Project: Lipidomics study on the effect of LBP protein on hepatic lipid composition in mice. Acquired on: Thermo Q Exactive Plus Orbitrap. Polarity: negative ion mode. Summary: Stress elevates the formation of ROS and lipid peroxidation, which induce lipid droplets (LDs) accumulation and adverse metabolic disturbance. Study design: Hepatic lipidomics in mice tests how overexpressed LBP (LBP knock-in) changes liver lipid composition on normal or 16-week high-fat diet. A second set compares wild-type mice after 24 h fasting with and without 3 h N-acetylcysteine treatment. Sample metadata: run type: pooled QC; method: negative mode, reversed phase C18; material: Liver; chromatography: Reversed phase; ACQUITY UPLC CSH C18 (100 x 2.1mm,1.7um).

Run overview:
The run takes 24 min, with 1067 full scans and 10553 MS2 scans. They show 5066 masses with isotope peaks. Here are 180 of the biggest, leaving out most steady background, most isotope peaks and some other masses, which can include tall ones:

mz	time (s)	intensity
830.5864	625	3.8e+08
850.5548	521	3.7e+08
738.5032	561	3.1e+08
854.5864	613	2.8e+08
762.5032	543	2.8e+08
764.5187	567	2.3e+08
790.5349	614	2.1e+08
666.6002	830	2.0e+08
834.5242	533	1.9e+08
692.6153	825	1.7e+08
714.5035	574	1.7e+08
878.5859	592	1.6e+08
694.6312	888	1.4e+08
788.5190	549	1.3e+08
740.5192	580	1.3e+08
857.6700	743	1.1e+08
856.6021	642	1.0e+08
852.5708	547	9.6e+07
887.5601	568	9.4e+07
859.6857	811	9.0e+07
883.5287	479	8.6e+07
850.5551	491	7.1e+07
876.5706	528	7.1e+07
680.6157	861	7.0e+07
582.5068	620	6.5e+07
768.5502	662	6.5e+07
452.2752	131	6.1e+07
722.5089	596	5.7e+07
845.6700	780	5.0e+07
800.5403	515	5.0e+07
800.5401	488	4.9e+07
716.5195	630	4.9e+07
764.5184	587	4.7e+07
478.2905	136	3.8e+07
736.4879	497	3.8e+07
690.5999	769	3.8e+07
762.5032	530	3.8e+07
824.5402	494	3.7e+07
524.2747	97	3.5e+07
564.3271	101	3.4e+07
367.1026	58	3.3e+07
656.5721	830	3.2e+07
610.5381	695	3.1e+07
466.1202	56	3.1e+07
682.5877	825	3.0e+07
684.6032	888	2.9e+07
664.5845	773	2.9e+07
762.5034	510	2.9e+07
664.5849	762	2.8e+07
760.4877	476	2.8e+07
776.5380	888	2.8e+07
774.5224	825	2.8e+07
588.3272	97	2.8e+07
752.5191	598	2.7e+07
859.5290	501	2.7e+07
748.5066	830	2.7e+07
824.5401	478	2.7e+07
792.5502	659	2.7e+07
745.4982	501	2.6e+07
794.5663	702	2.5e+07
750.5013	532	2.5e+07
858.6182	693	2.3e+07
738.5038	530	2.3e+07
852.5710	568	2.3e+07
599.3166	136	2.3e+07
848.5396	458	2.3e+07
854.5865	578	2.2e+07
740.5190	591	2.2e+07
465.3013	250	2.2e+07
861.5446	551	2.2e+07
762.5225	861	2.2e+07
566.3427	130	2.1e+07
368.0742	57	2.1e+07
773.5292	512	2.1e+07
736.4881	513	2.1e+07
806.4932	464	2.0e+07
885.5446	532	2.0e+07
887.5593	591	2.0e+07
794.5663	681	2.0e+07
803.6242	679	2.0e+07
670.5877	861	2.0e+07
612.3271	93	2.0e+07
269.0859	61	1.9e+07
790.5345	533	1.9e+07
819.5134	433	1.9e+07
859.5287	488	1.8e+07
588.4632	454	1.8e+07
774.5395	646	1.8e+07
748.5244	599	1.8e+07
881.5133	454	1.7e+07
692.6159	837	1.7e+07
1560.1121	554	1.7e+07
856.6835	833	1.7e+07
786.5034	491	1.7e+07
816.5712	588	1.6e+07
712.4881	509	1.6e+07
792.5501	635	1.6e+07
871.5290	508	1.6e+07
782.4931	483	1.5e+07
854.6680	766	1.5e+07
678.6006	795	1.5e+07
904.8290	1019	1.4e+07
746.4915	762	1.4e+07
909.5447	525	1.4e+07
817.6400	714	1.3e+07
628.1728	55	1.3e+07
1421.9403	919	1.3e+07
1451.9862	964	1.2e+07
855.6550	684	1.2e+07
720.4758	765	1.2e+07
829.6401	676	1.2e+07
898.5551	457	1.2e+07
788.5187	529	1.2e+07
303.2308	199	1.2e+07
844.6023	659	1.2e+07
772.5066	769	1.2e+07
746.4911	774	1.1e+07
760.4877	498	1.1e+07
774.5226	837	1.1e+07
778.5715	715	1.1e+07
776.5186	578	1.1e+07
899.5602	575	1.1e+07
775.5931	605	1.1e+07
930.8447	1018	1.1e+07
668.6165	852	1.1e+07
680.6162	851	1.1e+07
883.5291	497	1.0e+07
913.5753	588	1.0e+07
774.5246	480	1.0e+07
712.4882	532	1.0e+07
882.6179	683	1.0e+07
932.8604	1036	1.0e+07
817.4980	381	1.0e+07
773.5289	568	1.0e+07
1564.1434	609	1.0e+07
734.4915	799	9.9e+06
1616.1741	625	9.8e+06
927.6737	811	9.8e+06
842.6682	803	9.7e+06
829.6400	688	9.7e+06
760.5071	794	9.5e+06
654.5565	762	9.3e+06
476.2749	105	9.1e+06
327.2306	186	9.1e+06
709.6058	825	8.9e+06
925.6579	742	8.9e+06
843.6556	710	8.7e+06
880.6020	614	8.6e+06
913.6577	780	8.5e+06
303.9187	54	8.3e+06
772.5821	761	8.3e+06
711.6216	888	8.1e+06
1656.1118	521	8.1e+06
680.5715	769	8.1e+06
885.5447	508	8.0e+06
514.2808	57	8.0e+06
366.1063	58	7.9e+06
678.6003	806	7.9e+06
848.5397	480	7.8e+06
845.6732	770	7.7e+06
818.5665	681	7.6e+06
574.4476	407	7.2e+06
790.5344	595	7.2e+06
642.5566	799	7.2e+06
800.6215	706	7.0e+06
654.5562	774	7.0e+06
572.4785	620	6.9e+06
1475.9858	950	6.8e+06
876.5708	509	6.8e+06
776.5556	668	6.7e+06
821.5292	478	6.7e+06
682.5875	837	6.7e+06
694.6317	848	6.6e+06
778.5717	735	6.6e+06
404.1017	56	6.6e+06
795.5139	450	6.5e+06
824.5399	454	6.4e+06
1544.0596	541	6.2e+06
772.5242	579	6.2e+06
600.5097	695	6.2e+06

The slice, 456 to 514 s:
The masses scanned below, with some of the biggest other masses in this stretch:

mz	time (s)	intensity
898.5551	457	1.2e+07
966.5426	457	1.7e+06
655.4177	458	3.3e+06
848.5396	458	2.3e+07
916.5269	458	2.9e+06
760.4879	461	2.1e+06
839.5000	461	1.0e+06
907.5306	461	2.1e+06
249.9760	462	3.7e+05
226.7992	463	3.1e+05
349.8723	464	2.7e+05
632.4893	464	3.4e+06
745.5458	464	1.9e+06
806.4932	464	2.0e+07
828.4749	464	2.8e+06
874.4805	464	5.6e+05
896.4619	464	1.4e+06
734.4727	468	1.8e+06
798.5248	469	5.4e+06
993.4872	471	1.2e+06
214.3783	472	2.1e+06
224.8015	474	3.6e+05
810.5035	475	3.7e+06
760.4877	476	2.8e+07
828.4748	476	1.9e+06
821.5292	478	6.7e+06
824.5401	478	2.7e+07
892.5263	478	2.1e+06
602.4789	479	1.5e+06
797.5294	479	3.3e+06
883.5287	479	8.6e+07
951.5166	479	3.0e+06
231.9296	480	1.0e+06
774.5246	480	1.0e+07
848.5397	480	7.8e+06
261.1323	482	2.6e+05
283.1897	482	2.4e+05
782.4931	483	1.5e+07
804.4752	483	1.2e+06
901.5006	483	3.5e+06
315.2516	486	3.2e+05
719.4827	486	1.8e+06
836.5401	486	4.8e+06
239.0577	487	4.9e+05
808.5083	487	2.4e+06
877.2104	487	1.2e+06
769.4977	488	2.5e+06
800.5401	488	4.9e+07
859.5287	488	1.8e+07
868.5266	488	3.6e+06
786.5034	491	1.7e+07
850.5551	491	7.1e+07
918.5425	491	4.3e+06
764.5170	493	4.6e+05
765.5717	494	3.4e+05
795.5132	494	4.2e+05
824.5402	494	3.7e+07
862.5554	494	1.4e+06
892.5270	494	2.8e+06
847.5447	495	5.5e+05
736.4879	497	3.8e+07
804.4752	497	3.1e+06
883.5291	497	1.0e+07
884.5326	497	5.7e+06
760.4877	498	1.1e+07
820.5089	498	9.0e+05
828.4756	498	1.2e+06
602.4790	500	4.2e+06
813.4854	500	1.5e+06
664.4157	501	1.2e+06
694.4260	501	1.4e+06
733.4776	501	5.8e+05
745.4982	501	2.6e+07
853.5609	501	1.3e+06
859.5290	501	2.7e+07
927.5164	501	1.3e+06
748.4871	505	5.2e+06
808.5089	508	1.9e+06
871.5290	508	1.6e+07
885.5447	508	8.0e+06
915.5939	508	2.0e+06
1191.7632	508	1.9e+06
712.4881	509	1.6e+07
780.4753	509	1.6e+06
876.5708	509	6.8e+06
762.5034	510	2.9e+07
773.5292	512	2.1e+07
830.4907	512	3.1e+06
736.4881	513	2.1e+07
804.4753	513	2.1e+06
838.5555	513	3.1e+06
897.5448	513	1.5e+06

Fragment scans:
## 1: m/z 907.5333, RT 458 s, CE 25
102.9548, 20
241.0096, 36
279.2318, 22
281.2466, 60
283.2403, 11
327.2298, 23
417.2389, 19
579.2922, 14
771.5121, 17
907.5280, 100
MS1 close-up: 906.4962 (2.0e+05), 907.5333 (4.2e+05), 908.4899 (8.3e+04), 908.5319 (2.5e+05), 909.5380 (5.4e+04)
[M-H]- of PI 40:7, C49H81O13P. (p = 0.97).
Peak assignments:
  m/z 241.0096 C6H10O8P-
  m/z 279.2318 C18H31O2-
  m/z 281.2466 C18H33O2-
  m/z 283.2403 C21H31-
  m/z 327.2298 C22H31O2-
  m/z 417.2389 C21H38O6P-
  m/z 771.5121 C42H76O10P-
  m/z 907.5280 precursor

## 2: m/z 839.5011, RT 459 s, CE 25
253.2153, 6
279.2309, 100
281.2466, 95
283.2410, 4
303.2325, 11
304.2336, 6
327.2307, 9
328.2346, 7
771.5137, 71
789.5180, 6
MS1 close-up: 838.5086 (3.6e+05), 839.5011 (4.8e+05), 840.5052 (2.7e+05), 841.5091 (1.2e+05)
Tentative composition C45H76O12P-.
Peak assignments:
  m/z 253.2153 C16H29O2-
  m/z 279.2309 C18H31O2-
  m/z 281.2466 C18H33O2-
  m/z 283.2410 C21H31-
  m/z 327.2307 C22H31O2-

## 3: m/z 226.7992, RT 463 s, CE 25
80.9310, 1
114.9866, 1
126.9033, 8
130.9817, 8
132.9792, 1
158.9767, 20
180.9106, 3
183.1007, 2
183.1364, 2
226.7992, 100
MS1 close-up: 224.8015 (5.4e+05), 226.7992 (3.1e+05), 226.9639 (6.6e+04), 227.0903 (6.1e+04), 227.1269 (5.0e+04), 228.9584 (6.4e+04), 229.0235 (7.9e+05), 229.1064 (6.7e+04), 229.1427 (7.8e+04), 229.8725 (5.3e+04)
Likely inorganic or metal-containing ion. (p = 0.80)

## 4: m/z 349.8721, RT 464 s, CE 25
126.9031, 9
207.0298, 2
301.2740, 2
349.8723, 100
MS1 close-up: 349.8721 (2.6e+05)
Likely inorganic or metal-containing ion. This scan alone may not settle the call. (p = 0.78)

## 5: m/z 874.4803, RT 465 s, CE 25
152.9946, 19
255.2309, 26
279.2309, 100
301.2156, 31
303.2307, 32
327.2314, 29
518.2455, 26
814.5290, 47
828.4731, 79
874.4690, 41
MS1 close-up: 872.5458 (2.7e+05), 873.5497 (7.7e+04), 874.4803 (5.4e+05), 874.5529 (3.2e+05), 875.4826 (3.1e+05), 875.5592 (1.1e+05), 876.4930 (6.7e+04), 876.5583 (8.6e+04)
Tentative composition C45H74NNaO12P-. Another ion of the same compound would help confirm this. (p = 0.80).
Peak assignments:
  m/z 255.2309 C16H31O2-
  m/z 279.2309 C18H31O2-
  m/z 301.2156 C20H29O2-
  m/z 303.2307 C20H31O2-
  m/z 327.2314 C22H31O2-
  m/z 518.2455 C22H42NNaO9P-
  m/z 828.4731 C44H72NNaO10P- (CH2O2 lost)
  m/z 874.4690 precursor

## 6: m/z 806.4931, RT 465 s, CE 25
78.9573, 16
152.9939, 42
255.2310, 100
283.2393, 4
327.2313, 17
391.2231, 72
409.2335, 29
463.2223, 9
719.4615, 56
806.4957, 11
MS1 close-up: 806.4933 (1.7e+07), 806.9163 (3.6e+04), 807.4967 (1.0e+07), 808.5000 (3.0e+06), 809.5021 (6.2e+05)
Level 3: PS 16:0_22:6 | C44H74NO10P | [M-H]-.
Peak assignments:
  m/z 152.9939 C3H6O5P-
  m/z 255.2310 C16H31O2-
  m/z 327.2313 C22H31O2-
  m/z 391.2231 C19H36O6P-
  m/z 409.2335 C19H38O7P-
  m/z 463.2223 C25H36O6P-
  m/z 719.4615 C41H68O8P- (C3H5NO2 lost)
  m/z 806.4957 precursor

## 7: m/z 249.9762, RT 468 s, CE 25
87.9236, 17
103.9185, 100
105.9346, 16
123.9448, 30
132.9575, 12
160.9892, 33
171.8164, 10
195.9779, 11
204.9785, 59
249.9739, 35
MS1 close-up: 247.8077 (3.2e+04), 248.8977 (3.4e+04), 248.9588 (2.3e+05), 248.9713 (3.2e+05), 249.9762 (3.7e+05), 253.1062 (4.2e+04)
Likely inorganic or metal-containing ion. (p = 0.80)

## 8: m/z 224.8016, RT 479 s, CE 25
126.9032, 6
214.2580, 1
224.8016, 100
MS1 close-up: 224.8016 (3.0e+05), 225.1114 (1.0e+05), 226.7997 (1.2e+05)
Likely inorganic or metal-containing ion. This scan alone may not settle the call. (p = 0.78)

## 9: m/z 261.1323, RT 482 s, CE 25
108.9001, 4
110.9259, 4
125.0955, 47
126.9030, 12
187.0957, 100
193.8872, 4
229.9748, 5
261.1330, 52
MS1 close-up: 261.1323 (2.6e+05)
Tentative composition C12H21O6-. (p = 0.51).
Peak assignments:
  m/z 125.0955 C8H13O-
  m/z 187.0957 C9H15O4- (C3H6O2 lost)
  m/z 261.1330 precursor

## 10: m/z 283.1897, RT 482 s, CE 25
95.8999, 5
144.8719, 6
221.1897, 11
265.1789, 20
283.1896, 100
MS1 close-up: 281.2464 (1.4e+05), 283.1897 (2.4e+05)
Tentatively the lipid FA 16:2;O2 (C16H28O4, [M-H]-). (p = 0.64).
Peak assignments:
  m/z 221.1897 C15H25O- (CH2O3 lost)
  m/z 265.1789 C16H25O3- (H2O lost)
  m/z 283.1896 precursor

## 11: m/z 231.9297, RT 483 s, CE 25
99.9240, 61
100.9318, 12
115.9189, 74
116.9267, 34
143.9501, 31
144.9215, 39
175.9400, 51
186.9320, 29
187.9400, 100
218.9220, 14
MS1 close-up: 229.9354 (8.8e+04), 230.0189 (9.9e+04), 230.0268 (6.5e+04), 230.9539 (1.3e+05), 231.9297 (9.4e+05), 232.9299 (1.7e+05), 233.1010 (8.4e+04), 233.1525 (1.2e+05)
Likely inorganic or metal-containing ion. (p = 0.80)

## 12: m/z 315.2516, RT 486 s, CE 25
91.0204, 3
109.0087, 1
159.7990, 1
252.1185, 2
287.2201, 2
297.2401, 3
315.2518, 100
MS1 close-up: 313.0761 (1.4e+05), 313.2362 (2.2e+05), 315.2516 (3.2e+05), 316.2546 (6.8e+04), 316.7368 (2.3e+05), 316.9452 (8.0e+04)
Composition C18H35O4-; not identified further. This scan alone may not settle the call.

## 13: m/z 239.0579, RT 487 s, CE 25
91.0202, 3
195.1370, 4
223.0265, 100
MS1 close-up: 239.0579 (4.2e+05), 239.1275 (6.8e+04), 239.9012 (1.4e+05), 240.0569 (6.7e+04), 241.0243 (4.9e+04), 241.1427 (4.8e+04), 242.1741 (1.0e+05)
Ranked ion formulas (unconfirmed): C11H12ClN2O2-, score 0.76; C8H15O6S-, score 0.09. If right, neutral C11H13ClN2O2, [M-H]-. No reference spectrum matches.

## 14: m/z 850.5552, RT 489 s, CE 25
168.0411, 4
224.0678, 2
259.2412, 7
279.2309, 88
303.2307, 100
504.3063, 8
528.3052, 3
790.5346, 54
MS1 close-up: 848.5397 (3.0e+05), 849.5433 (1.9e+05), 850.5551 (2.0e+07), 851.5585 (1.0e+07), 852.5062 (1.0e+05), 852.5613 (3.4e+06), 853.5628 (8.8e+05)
The fragments point to phosphatidylcholine: PC 18:2_20:4, C46H80NO8P, [M+HCOO]-.
Peak assignments:
  m/z 168.0411 C4H11NO4P-
  m/z 259.2412 C19H31-
  m/z 279.2309 C18H31O2-
  m/z 303.2307 C20H31O2-
  m/z 504.3063 C25H47NO7P-
  m/z 790.5346 C45H77NO8P- (C2H4O2 lost)

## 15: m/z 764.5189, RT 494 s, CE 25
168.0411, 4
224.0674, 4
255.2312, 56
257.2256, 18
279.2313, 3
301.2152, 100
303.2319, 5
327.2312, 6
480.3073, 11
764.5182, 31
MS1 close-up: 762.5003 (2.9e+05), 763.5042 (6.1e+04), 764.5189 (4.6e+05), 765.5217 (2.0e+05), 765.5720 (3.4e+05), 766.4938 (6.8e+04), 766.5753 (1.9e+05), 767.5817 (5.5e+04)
Composition C43H75NO8P-; not identified further. (p = 1.00).
Peak assignments:
  m/z 168.0411 C4H11NO4P-
  m/z 255.2312 C16H31O2-
  m/z 257.2256 C19H29-
  m/z 301.2152 C20H29O2-
  m/z 327.2312 C22H31O2-
  m/z 480.3073 C23H47NO7P-
  m/z 764.5182 precursor

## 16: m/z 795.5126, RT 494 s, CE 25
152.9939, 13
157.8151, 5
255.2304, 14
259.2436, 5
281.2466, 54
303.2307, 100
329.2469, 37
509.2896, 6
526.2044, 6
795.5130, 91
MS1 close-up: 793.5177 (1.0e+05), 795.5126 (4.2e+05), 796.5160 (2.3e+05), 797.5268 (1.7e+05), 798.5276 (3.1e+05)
[M-H]- of PG 18:1_20:4, C44H77O10P (rule-based lipid annotation).
Peak assignments:
  m/z 152.9939 C3H6O5P-
  m/z 255.2304 C16H31O2-
  m/z 281.2466 C18H33O2-
  m/z 303.2307 C20H31O2-
  m/z 329.2469 C22H33O2-
  m/z 795.5130 precursor

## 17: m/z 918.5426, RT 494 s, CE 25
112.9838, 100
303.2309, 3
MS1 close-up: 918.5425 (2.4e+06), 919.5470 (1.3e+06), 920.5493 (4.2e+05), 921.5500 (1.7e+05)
Elutes with scan 14, and together they fit one molecule, C46H80NO8P, as [M+HCOO]- there and [M+HCOO+HCOONa]- here. That would make the ion C48H82NNaO12P-.
Peak assignments:
  m/z 112.9838 C2H2NaO4-

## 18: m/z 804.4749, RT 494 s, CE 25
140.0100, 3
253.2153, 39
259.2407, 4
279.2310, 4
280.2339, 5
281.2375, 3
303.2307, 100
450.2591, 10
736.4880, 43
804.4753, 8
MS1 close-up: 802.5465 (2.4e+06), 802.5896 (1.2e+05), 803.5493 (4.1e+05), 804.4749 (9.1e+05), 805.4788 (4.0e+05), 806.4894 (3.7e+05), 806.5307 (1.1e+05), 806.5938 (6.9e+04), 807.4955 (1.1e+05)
Likely the lipid PE 36:5 (C41H72NO8P, [M-H+HCOONa]-). Another ion of the same compound would help confirm this. (p = 0.88).
Peak assignments:
  m/z 253.2153 C16H29O2-
  m/z 259.2407 C19H31-
  m/z 303.2307 C20H31O2-
  m/z 736.4880 C41H71NO8P- (CHNaO2 lost)
  m/z 804.4753 precursor

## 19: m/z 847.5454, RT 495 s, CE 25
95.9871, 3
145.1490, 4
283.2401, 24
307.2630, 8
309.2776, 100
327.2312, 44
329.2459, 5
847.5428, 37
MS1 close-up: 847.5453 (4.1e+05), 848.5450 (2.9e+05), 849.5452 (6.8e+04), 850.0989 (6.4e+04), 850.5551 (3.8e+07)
Composition C48H80O10P-; not identified further. (p = 1.00).
Peak assignments:
  m/z 283.2401 C21H31-
  m/z 309.2776 C20H37O2-
  m/z 327.2312 C22H31O2-
  m/z 329.2459 C22H33O2-
  m/z 847.5428 precursor

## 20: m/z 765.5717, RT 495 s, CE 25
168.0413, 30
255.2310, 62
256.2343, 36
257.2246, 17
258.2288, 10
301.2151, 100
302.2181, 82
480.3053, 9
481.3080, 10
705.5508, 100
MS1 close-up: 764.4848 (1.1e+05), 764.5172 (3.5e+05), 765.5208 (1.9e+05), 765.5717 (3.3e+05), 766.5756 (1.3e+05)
Likely the lipid SM 34:0;O3 (C39H81N2O7P, [M+HCOO]-). (p = 0.88).
Peak assignments:
  m/z 168.0413 C4H11NO4P-
  m/z 255.2310 C16H31O2-
  m/z 257.2246 C19H29-
  m/z 301.2151 C20H29O2-
  m/z 480.3053 C23H47NO7P-
  m/z 705.5508 C38H78N2O7P- (C2H4O2 lost)

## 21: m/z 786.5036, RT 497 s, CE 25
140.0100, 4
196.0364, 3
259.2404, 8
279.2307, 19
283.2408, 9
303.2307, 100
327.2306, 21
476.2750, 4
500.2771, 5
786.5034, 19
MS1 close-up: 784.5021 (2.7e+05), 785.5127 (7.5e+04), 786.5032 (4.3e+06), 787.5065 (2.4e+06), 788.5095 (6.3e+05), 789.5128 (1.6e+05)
PE 20:4_20:4, C45H74NO8P, [M-H]-; phosphatidylethanolamine by its class-specific fragments.
Peak assignments:
  m/z 259.2404 C19H31-
  m/z 279.2307 C18H31O2-
  m/z 283.2408 C21H31-
  m/z 303.2307 C20H31O2-
  m/z 327.2306 C22H31O2-
  m/z 476.2750 C23H43NO7P-
  m/z 786.5034 precursor

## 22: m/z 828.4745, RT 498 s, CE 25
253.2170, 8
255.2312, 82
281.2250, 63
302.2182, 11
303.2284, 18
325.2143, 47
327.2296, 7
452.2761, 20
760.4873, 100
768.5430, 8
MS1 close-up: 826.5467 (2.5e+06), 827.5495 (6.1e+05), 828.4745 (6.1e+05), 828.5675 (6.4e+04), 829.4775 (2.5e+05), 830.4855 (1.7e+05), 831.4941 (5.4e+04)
[M-H+HCOONa]- of PE 38:7, C43H72NO8P. Another ion of the same compound would help confirm this. (p = 0.90).
Peak assignments:
  m/z 255.2312 C16H31O2-
  m/z 281.2250 C21H29-
  m/z 303.2284 C18H32NaO2-
  m/z 325.2143 C22H29O2-
  m/z 327.2296 C22H31O2-
  m/z 760.4873 C43H71NO8P- (CHNaO2 lost)

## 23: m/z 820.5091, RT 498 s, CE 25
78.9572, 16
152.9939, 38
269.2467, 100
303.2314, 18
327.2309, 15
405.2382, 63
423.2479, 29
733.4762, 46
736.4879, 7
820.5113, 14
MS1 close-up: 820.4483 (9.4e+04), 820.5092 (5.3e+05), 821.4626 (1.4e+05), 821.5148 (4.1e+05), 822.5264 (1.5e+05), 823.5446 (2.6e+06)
PS 17:0_22:6, C45H76NO10P, [M-H]-; phosphatidylserine by its class-specific fragments. Chain lengths come from the fragments; sn-positions and double-bond positions are open.
Peak assignments:
  m/z 152.9939 C3H6O5P-
  m/z 269.2467 C17H33O2-
  m/z 303.2314 C20H31O2-
  m/z 327.2309 C22H31O2-
  m/z 405.2382 C20H38O6P-
  m/z 423.2479 C20H40O7P-
  m/z 733.4762 C42H70O8P- (C3H5NO2 lost)
  m/z 736.4879 C41H71NO8P- (C4H4O2 lost)
  m/z 820.5113 precursor

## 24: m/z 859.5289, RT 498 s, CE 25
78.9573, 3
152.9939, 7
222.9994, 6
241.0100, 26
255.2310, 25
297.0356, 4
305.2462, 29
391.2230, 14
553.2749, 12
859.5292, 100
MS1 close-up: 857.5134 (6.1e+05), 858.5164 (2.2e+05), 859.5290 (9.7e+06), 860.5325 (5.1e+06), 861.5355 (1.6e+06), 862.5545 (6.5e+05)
Level 3: PI 16:0_20:3 | C45H81O13P | [M-H]-.
Peak assignments:
  m/z 152.9939 C3H6O5P-
  m/z 222.9994 C6H8O7P-
  m/z 241.0100 C6H10O8P-
  m/z 255.2310 C16H31O2-
  m/z 297.0356 C9H14O9P-
  m/z 305.2462 C20H33O2-
  m/z 391.2230 C19H36O6P-
  m/z 553.2749 C25H46O11P-
  m/z 859.5292 precursor

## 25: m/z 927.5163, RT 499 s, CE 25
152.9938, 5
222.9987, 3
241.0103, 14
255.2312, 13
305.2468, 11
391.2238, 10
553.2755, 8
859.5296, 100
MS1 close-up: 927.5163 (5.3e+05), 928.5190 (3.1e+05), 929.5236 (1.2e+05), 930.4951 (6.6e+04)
Appears at about the same time as scan 24, and the two masses fit one molecule, C45H81O13P, as [M-H]- there and [M-H+HCOONa]- here. [M-H+HCOONa]- of PI 36:3, C45H81O13P. Another ion of the same compound would help confirm this. (p = 0.92).
Peak assignments:
  m/z 255.2312 C16H31O2-
  m/z 305.2468 C20H33O2-
  m/z 391.2238 C26H31O3-
  m/z 553.2755 C25H46O11P-
  m/z 859.5296 C45H80O13P- (CHNaO2 lost)

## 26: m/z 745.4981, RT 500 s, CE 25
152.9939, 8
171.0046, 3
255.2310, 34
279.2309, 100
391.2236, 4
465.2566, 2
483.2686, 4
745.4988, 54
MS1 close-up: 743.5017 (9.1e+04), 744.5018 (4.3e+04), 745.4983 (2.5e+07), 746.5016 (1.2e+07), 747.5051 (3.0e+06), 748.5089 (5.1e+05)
The fragments point to phosphatidylglycerol (or its isomer BMP): PG 16:0_18:2, C40H75O10P, [M-H]-.
Peak assignments:
  m/z 152.9939 C3H6O5P-
  m/z 255.2310 C16H31O2-
  m/z 279.2309 C18H31O2-
  m/z 483.2686 C22H44O9P-
  m/z 745.4988 precursor

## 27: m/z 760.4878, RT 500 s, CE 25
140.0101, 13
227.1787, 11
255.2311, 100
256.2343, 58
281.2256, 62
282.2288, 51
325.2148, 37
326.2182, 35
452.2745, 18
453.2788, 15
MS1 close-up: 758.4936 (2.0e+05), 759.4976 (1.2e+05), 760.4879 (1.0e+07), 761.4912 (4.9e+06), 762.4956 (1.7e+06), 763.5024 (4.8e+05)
Elutes with scan 22, and the two masses fit one molecule, C43H72NO8P, as [M-H+HCOONa]- there and [M-H]- here. So this ion is probably C43H71NO8P-.
Peak assignments:
  m/z 140.0101 C2H7NO4P-
  m/z 227.1787 C17H23-
  m/z 255.2311 C16H31O2-
  m/z 281.2256 C21H29-
  m/z 325.2148 C22H29O2-
  m/z 452.2745 C21H43NO7P-

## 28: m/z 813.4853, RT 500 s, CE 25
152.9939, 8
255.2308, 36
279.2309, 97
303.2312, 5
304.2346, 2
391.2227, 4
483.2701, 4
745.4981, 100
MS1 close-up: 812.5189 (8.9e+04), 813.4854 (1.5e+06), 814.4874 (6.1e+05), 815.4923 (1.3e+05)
Elutes with scan 26, and the two masses fit one molecule, C40H75O10P, as [M-H]- there and [M-H+HCOONa]- here. So this ion is probably C41H75NaO12P-.
Peak assignments:
  m/z 255.2308 C16H31O2-
  m/z 279.2309 C18H31O2-
  m/z 303.2312 C20H31O2-
  m/z 745.4981 C40H74O10P- (CHNaO2 lost)

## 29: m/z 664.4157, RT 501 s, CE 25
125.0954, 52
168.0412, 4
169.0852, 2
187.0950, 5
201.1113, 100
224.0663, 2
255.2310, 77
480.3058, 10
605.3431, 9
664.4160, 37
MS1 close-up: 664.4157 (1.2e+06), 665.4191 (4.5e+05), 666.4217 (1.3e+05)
C33H63NO10P-; most likely C33H64NO10P as [M-H]-. No structure assigned. (p = 0.99).
Peak assignments:
  m/z 125.0954 C8H13O-
  m/z 201.1113 C10H17O4-
  m/z 255.2310 C16H31O2-
  m/z 480.3058 C23H47NO7P-
  m/z 605.3431 C30H54O10P- (C3H9N lost)
  m/z 664.4160 precursor

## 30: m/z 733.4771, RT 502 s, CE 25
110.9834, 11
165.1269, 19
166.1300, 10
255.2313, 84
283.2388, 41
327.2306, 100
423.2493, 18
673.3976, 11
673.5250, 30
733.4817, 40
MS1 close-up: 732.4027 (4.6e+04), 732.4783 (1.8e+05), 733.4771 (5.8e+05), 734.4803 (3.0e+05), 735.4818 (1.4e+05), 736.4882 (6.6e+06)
Composition C42H70O8P-; not identified further. (p = 0.99).
Peak assignments:
  m/z 110.9834 CH4O4P-
  m/z 165.1269 C11H17O-
  m/z 255.2313 C16H31O2-
  m/z 327.2306 C22H31O2-
  m/z 423.2493 C20H40O7P-
  m/z 733.4817 precursor

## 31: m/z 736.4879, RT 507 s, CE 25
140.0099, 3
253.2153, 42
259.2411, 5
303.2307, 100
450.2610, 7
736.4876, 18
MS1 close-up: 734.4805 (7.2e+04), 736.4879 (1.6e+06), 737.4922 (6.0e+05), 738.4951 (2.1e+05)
This mass peaks at the same time as that of scan 18, and the two masses fit one molecule, C41H72NO8P, as [M-H+HCOONa]- there and [M-H]- here. Lipid: PE 16:1_20:4 (C41H72NO8P, [M-H]-).
Peak assignments:
  m/z 253.2153 C16H29O2-
  m/z 259.2411 C19H31-
  m/z 303.2307 C20H31O2-
  m/z 736.4876 precursor

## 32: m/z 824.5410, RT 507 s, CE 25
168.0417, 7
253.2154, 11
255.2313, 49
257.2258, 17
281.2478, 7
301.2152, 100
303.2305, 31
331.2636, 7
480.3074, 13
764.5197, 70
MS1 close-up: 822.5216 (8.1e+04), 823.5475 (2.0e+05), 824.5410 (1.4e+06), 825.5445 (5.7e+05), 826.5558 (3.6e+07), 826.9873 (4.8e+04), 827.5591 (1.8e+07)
phosphatidylcholine; PC 16:0_20:5; C44H78NO8P; [M+HCOO]-.
Peak assignments:
  m/z 168.0417 C4H11NO4P-
  m/z 253.2154 C16H29O2-
  m/z 255.2313 C16H31O2-
  m/z 257.2258 C19H29-
  m/z 301.2152 C20H29O2-
  m/z 303.2305 C20H31O2-
  m/z 480.3074 C23H47NO7P-
  m/z 764.5197 C43H75NO8P- (C2H4O2 lost)

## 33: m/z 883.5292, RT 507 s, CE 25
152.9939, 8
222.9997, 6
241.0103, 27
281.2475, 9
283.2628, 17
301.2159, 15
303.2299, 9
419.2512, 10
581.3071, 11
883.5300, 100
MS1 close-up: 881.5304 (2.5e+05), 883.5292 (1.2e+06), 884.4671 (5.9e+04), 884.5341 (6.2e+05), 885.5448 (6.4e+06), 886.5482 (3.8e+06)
Lipid: PI 38:5 (C47H81O13P, [M-H]-).
Peak assignments:
  m/z 152.9939 C3H6O5P-
  m/z 222.9997 C6H8O7P-
  m/z 241.0103 C6H10O8P-
  m/z 283.2628 C18H35O2-
  m/z 301.2159 C20H29O2-
  m/z 303.2299 C20H31O2-
  m/z 883.5300 precursor

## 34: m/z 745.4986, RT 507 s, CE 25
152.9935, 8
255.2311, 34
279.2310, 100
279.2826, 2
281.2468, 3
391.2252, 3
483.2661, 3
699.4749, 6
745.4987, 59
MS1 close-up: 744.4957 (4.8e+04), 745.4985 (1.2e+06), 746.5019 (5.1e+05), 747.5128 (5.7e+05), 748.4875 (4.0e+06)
Level 3: PG 16:0_18:2 | C40H75O10P | [M-H]-.
Peak assignments:
  m/z 255.2311 C16H31O2-
  m/z 279.2310 C18H31O2-
  m/z 745.4987 precursor

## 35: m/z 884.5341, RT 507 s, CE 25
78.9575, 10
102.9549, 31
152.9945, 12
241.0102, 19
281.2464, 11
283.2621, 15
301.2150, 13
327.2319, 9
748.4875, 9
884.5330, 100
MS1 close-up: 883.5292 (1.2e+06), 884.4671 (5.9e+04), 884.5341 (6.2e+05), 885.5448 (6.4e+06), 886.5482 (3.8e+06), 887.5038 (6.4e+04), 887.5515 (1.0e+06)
Composition C47H80O13P-; not identified further. The selected precursor is its M+1 isotope peak. (p = 0.94)

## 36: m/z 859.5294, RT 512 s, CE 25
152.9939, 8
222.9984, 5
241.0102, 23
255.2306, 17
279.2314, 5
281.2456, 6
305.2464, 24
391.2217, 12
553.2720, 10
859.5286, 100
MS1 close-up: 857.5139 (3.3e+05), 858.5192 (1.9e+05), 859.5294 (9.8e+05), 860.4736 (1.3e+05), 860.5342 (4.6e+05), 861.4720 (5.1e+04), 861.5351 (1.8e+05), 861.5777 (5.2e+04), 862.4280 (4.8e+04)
Lipid: PI 16:0_20:3 (C45H81O13P, [M-H]-).
Peak assignments:
  m/z 152.9939 C3H6O5P-
  m/z 241.0102 C6H10O8P-
  m/z 255.2306 C16H31O2-
  m/z 279.2314 C18H31O2-
  m/z 281.2456 C18H33O2-
  m/z 305.2464 C20H33O2-
  m/z 391.2217 C19H36O6P-
  m/z 859.5286 precursor

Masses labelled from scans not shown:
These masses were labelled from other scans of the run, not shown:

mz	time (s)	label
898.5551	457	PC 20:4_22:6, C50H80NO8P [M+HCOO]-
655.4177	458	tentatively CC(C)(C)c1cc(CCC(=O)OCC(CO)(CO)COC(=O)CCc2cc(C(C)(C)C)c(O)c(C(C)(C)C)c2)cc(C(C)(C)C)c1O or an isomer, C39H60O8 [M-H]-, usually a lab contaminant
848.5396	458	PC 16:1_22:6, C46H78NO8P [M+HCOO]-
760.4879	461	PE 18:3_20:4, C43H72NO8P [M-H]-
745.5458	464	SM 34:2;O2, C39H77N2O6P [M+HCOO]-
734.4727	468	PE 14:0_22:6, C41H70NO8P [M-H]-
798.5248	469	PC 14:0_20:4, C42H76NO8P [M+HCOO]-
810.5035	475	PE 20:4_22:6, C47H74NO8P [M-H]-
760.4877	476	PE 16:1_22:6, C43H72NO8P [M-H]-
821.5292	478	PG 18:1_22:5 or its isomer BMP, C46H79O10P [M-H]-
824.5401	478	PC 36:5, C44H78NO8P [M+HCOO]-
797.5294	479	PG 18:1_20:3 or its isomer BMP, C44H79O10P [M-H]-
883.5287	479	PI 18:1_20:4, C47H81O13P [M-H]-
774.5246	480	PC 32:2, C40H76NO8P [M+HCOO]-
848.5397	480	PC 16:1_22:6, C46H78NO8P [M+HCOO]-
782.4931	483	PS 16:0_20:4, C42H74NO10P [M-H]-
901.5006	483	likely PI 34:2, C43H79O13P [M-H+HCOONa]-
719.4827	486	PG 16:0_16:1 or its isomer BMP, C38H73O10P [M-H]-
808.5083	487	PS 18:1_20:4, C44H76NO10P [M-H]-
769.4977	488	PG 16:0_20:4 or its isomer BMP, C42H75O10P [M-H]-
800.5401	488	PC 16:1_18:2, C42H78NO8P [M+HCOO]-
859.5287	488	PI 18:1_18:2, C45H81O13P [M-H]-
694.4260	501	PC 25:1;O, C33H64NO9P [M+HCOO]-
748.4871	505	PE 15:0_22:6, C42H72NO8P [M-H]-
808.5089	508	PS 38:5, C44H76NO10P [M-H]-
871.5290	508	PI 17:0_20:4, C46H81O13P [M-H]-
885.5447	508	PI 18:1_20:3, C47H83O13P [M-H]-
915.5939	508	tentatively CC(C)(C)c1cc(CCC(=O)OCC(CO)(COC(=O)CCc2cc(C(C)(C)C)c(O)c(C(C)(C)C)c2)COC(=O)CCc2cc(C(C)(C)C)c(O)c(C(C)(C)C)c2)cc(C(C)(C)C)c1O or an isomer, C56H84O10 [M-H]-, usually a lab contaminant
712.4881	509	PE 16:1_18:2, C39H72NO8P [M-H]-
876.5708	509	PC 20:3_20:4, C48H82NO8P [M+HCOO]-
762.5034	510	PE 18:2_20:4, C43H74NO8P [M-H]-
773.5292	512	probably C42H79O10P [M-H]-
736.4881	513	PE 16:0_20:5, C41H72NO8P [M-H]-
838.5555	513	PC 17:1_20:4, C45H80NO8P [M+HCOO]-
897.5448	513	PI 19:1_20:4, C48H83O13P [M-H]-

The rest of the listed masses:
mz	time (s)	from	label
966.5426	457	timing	probably [M+HCOO+HCOONa]- of the molecule that gives 898.5551 (PC 20:4_22:6)
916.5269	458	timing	probably [M+HCOO+HCOONa]- of the molecule that gives 848.5396 (PC 16:1_22:6)
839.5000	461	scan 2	tentatively C45H76O12P-
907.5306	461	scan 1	PI 40:7, C49H81O13P [M-H]-
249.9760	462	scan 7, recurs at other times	probably an inorganic or metal-containing ion (perhaps background, or a peak's tail)
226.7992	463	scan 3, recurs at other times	probably an inorganic or metal-containing ion (perhaps background, or a peak's tail)
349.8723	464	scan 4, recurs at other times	probably an inorganic or metal-containing ion (perhaps background, or a peak's tail)
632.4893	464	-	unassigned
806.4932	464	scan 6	PS 16:0_22:6, C44H74NO10P [M-H]-
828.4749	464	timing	probably [M+Na-2H]- of the molecule that gives 806.4932 (PS 16:0_22:6)
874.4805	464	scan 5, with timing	probably [M-H+HCOONa]- of the molecule that gives 806.4932 (PS 16:0_22:6)
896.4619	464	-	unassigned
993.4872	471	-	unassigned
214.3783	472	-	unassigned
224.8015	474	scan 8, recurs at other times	probably an inorganic or metal-containing ion (perhaps background, or a peak's tail)
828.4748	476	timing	probably [M-H+HCOONa]- of the molecule that gives 760.4877 (PE 16:1_22:6)
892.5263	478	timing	probably [M+HCOO+HCOONa]- of the molecule that gives 824.5401 (PC 36:5)
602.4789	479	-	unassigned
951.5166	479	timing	probably [M-H+HCOONa]- of the molecule that gives 883.5287 (PI 18:1_20:4)
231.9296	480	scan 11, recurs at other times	probably an inorganic or metal-containing ion (perhaps background, or a peak's tail)
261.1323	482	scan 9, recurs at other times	tentatively C12H21O6- (perhaps background, or a peak's tail)
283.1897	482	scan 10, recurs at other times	tentatively FA 16:2;O2, C16H28O4 [M-H]- (perhaps background, or a peak's tail)
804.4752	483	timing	probably [M+Na-2H]- of the molecule that gives 782.4931 (PS 16:0_20:4)
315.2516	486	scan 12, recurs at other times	probably C18H35O4- (perhaps background, or a peak's tail)
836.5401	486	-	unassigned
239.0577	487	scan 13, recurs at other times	unassigned (perhaps background, or a peak's tail)
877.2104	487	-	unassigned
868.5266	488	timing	probably [M+HCOO+HCOONa]- of the molecule that gives 800.5401 (PC 16:1_18:2)
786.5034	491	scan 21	PE 20:4_20:4, C45H74NO8P [M-H]-
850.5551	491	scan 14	PC 18:2_20:4, C46H80NO8P [M+HCOO]-
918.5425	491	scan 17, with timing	probably [M+HCOO+HCOONa]- of the molecule that gives 850.5551 (PC 18:2_20:4)
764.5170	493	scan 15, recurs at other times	C43H75NO8P- (perhaps background, or a peak's tail)
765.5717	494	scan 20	likely SM 34:0;O3, C39H81N2O7P [M+HCOO]-
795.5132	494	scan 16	PG 18:1_20:4 or its isomer BMP, C44H77O10P [M-H]-
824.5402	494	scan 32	PC 16:0_20:5, C44H78NO8P [M+HCOO]-
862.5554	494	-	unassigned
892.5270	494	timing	probably [M+HCOO+HCOONa]- of the molecule that gives 824.5402 (PC 16:0_20:5)
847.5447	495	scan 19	C48H80O10P-
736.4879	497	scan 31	PE 16:1_20:4, C41H72NO8P [M-H]-
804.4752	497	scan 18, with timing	probably [M-H+HCOONa]- of the molecule that gives 736.4879 (PE 16:1_20:4)
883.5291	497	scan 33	PI 38:5, C47H81O13P [M-H]-
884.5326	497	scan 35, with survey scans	probably an isotope peak of 883.5291
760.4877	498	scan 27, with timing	probably [M-H]- of the molecule that gives 828.4756 (likely PE 38:7)
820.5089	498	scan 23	PS 17:0_22:6, C45H76NO10P [M-H]-
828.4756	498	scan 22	likely PE 38:7, C43H72NO8P [M-H+HCOONa]-
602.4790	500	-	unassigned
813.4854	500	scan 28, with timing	probably [M-H+HCOONa]- of the molecule that gives 745.4982 (PG 16:0_18:2 or its isomer BMP)
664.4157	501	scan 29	probably C33H64NO10P [M-H]-
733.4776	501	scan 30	C42H70O8P-
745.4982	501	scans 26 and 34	PG 16:0_18:2 or its isomer BMP, C40H75O10P [M-H]-
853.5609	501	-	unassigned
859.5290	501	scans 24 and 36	PI 16:0_20:3, C45H81O13P [M-H]-
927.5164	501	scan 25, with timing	probably [M-H+HCOONa]- of the molecule that gives 859.5290 (PI 16:0_20:3)
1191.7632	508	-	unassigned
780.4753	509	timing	probably [M-H+HCOONa]- of the molecule that gives 712.4881 (PE 16:1_18:2)
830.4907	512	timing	probably [M-H+HCOONa]- of the molecule that gives 762.5034 (PE 18:2_20:4)
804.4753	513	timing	probably [M-H+HCOONa]- of the molecule that gives 736.4881 (PE 16:0_20:5)

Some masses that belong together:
- At 457 s, 2 masses probably come from one molecule, PC 20:4_22:6 (C50H80NO8P): 898.5551 [M+HCOO]- and 966.5426 [M+HCOO+HCOONa]-.
- At 458 s, 2 masses probably come from one molecule, PC 16:1_22:6 (C46H78NO8P): 848.5396 [M+HCOO]- and 916.5269 [M+HCOO+HCOONa]-.
- At 464 s, 3 masses probably come from one molecule, PS 16:0_22:6 (C44H74NO10P): 806.4932 [M-H]-, 828.4749 [M+Na-2H]- and 874.4805 [M-H+HCOONa]-.
- At 476 s, 2 masses probably come from one molecule, PE 16:1_22:6 (C43H72NO8P): 760.4877 [M-H]- and 828.4748 [M-H+HCOONa]-.
- At 478 s, 2 masses probably come from one molecule, PC 36:5 (C44H78NO8P): 824.5401 [M+HCOO]- and 892.5263 [M+HCOO+HCOONa]-.
- At 479 s, 2 masses probably come from one molecule, PI 18:1_20:4 (C47H81O13P): 883.5287 [M-H]- and 951.5166 [M-H+HCOONa]-.
- At 483 s, 2 masses probably come from one molecule, PS 16:0_20:4 (C42H74NO10P): 782.4931 [M-H]- and 804.4752 [M+Na-2H]-.
- At 488 s, 2 masses probably come from one molecule, PC 16:1_18:2 (C42H78NO8P): 800.5401 [M+HCOO]- and 868.5266 [M+HCOO+HCOONa]-.
- At 491 s, 2 masses probably come from one molecule, PC 18:2_20:4 (C46H80NO8P): 850.5551 [M+HCOO]- and 918.5425 [M+HCOO+HCOONa]-.
- At 494 s, 2 masses probably come from one molecule, PC 16:0_20:5 (C44H78NO8P): 824.5402 [M+HCOO]- and 892.5270 [M+HCOO+HCOONa]-.
- At 497 s, 2 masses probably come from one molecule, PE 16:1_20:4 (C41H72NO8P): 736.4879 [M-H]- and 804.4752 [M-H+HCOONa]-.
- At 498 s, 2 masses probably come from one molecule, likely PE 38:7 (C43H72NO8P): 828.4756 [M-H+HCOONa]- and 760.4877 [M-H]-.
- At 501 s, 2 masses probably come from one molecule, PI 16:0_20:3 (C45H81O13P): 859.5290 [M-H]- and 927.5164 [M-H+HCOONa]-.
- At 501 s, 2 masses probably come from one molecule, PG 16:0_18:2 or its isomer BMP (C40H75O10P): 745.4982 [M-H]- and 813.4854 [M-H+HCOONa]-.
- At 509 s, 2 masses probably come from one molecule, PE 16:1_18:2 (C39H72NO8P): 712.4881 [M-H]- and 780.4753 [M-H+HCOONa]-.
- At 510 s, 2 masses probably come from one molecule, PE 18:2_20:4 (C43H74NO8P): 762.5034 [M-H]- and 830.4907 [M-H+HCOONa]-.
- At 513 s, 2 masses probably come from one molecule, PE 16:0_20:5 (C41H72NO8P): 736.4881 [M-H]- and 804.4753 [M-H+HCOONa]-.